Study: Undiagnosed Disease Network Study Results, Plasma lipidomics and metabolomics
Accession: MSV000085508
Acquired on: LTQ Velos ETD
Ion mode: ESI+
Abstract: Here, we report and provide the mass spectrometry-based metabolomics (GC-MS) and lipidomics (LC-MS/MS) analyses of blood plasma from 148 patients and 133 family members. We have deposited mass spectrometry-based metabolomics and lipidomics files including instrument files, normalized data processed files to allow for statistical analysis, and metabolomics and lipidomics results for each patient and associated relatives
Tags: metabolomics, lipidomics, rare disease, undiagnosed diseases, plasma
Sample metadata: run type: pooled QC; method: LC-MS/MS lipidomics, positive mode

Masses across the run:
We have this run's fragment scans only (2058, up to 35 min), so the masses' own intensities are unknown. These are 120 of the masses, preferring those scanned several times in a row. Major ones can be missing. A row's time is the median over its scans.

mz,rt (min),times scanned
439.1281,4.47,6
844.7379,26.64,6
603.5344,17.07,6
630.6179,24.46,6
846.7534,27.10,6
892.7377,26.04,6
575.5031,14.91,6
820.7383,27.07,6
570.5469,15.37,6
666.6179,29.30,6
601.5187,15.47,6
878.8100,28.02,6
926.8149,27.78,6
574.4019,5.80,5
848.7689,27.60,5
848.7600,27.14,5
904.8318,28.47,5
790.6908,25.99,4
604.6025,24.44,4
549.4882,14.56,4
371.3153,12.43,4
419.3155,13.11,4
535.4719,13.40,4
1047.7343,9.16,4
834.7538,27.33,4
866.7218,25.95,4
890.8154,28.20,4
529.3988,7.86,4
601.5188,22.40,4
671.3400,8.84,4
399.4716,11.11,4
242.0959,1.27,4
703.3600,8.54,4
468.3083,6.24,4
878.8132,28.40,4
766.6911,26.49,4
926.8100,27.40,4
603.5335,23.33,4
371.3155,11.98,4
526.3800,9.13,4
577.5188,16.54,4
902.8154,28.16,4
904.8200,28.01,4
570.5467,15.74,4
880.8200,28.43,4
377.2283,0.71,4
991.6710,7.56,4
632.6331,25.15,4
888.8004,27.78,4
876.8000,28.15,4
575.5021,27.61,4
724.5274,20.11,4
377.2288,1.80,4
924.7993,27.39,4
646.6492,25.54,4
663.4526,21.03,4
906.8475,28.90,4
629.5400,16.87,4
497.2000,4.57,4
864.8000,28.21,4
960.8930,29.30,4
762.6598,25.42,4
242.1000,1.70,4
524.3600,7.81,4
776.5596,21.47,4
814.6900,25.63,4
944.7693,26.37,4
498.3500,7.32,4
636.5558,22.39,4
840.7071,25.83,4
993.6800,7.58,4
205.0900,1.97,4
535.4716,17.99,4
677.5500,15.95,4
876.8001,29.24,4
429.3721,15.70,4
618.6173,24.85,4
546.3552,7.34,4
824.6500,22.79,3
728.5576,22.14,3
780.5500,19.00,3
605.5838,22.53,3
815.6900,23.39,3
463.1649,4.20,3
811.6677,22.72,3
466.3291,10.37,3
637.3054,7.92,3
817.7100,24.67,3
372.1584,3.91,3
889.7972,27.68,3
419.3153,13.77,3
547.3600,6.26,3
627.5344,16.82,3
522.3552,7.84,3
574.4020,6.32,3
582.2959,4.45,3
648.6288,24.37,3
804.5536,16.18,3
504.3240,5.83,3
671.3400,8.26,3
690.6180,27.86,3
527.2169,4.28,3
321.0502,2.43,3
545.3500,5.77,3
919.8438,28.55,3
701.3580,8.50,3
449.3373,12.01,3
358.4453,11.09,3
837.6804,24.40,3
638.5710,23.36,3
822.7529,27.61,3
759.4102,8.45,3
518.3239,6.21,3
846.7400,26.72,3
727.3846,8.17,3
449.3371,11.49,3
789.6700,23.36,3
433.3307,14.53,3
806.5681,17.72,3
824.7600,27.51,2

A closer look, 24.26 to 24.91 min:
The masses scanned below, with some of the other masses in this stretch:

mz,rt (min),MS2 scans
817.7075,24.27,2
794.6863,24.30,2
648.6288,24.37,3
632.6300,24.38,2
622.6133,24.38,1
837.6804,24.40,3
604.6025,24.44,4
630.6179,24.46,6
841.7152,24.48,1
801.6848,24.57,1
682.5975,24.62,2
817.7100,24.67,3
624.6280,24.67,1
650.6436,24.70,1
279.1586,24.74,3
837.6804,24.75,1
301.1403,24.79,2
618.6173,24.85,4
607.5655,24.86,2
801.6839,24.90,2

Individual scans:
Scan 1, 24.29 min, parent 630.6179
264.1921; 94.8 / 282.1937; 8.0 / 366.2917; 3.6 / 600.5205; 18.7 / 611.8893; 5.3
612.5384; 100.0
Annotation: Tentative composition C42H80NO2+. A better scan would help confirm this. Much of the strong signal is not assigned to this ion.

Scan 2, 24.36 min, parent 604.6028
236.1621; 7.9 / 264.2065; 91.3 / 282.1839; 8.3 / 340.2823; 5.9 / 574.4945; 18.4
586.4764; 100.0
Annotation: Ion formula C40H78NO2+; adduct and structure open. A better scan would help confirm this. Much of the strong signal is not assigned to this ion.

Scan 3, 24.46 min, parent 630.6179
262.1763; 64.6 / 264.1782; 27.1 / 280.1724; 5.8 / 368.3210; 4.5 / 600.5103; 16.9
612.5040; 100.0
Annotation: Ion formula C42H80NO2+; adduct and structure open. A better scan would help confirm this. Much of the strong signal is not assigned to this ion.

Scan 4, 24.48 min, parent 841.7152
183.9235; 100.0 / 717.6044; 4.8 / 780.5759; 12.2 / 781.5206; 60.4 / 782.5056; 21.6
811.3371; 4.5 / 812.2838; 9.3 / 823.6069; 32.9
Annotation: Tentative composition C49H98N2O6P+. A better scan would help confirm this. Much of the strong signal is not assigned to this ion.

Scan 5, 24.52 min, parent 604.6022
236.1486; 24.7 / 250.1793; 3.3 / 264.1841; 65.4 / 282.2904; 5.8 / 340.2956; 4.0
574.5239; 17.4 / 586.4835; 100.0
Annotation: Ion formula C40H78NO2+; adduct and structure open. A better scan would help confirm this. Much of the strong signal is not assigned to this ion.

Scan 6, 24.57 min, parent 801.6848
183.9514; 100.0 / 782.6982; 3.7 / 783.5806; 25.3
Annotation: Tentative composition C46H94N2O6P+. A better scan would help confirm this. Much of the strong signal is not assigned to this ion.

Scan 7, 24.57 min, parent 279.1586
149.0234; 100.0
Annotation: C16H23O4+; most likely C16H22O4 as [M+H]+. No structure assigned. Likely class: Benzene and substituted derivatives.
Peak formulas, by exact mass: 149.0234 C8H5O3+ (loss of C8H18O)
Structure candidates for C16H22O4 [M+H]+, most likely first: Dibutyl phthalate, CCCCOC(=O)c1ccccc1C(=O)OCCCC, p=0.27 | Diisobutyl phthalate, CC(C)COC(=O)c1ccccc1C(=O)OCC(C)C, p=0.06 | Octyl hydrogen phthalate, CCCCCCCCOC(=O)c1ccccc1C(=O)O, p=0.06 | other, p=0.61

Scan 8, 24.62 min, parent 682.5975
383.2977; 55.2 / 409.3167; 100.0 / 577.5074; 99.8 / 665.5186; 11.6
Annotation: Tentative composition C41H80NO6+.

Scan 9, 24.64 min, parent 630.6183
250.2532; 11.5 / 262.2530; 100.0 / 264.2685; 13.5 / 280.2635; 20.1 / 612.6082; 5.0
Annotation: A weak lead: Cer 42:2;O2, C42H81NO3, [M+H-H2O]+.
Peak formulas, by exact mass: 612.6082 C42H78NO+ (loss of H2O) | 280.2635 C18H34NO+ | 264.2685 C18H34N+ | 262.2530 C18H32N+ | 250.2532 C17H32N+

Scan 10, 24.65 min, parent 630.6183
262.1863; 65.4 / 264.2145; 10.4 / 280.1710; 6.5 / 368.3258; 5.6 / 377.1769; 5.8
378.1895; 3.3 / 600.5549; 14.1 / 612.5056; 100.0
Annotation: Ion formula C42H80NO2+; adduct and structure open. A better scan would help confirm this. Much of the strong signal is not assigned to this ion.

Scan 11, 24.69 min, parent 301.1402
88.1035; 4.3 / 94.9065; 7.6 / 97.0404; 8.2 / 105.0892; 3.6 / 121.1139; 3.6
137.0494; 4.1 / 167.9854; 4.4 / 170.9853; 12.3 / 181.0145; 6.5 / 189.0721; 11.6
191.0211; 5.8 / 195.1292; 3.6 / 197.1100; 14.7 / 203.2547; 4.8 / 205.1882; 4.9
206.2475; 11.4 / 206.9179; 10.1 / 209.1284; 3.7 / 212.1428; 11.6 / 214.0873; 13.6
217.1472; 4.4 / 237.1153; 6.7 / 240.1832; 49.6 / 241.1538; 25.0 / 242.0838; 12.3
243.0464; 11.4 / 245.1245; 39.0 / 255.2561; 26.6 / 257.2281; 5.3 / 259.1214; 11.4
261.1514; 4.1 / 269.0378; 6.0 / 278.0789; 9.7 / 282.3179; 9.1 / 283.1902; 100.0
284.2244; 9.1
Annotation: Ion formula C16H22NaO4+; adduct and structure open. Another ion of the same compound would help confirm this. Much of the strong signal is not assigned to this ion.

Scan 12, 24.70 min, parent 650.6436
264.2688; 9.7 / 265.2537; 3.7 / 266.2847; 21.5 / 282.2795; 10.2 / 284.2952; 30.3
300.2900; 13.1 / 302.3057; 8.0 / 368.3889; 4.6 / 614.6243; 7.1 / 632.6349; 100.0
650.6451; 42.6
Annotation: A weak lead: Cer 42:1;O2, C42H83NO3, [M+H]+.
Peak formulas, by exact mass: 650.6451 C42H84NO3+ (precursor) | 632.6349 C42H82NO2+ (loss of H2O) | 614.6243 C42H80NO+ (loss of 2 H2O) | 368.3889 C24H50NO+ | 302.3057 C18H40NO2+ | 300.2900 C18H38NO2+ | 284.2952 C18H38NO+ | 282.2795 C18H36NO+ | 266.2847 C18H36N+ | 264.2688 C18H34N+

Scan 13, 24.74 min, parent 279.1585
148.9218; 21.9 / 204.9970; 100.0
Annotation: Ion formula C16H23O4+; adduct and structure open. A better scan would help confirm this. Much of the strong signal is not assigned to this ion.

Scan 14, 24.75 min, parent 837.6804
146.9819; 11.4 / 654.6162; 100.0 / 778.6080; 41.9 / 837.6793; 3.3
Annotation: Likely the lipid SM 42:1;O2 (C47H95N2O6P, [M+Na]+).
Peak formulas, by exact mass: 837.6793 C47H95N2NaO6P+ (precursor) | 778.6080 C44H86NNaO6P+ (loss of C3H9N) | 146.9819 C2H5NaO4P+

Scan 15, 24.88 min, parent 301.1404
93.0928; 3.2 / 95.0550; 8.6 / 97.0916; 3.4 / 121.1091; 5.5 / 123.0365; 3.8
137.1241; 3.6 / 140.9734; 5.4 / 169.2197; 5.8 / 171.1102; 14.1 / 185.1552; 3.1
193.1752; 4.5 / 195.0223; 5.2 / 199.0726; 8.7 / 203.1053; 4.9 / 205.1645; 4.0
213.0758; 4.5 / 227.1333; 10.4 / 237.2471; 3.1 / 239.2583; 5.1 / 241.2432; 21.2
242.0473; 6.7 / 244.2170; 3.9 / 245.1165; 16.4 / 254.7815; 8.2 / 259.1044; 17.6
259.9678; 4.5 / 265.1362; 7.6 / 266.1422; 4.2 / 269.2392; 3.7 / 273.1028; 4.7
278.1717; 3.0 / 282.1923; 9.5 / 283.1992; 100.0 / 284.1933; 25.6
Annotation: Tentative composition C16H22NaO4+. Much of the strong signal is not assigned to this ion.

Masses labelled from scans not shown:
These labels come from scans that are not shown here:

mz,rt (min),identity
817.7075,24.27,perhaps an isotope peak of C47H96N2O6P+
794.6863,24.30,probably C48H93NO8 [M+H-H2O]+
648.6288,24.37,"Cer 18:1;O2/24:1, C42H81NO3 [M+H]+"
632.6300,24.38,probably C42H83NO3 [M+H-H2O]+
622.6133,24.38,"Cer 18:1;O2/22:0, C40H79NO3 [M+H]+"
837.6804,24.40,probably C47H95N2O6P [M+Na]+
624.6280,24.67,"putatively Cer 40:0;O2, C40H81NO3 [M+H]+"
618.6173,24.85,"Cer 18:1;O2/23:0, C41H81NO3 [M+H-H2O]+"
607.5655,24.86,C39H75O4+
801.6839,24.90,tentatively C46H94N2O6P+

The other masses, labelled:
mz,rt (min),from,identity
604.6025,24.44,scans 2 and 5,probably C40H78NO2+ (the spectrum may be mixed)
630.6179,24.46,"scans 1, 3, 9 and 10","tentatively Cer 42:2;O2, C42H81NO3 [M+H-H2O]+"
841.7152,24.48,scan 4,tentatively C49H98N2O6P+ (the spectrum may be mixed)
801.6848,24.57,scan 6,tentatively C46H94N2O6P+ (the spectrum may be mixed)
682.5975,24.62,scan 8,tentatively C41H80NO6+
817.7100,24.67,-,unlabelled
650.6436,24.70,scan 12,"tentatively Cer 42:1;O2, C42H83NO3 [M+H]+"
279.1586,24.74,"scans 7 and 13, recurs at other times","probably C16H22O4 [M+H]+ (perhaps background, or a peak's tail)"
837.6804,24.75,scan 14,"likely SM 42:1;O2, C47H95N2O6P [M+Na]+"
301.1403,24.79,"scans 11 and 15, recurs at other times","probably C16H22NaO4+ (the spectrum may be mixed) (perhaps background, or a peak's tail)"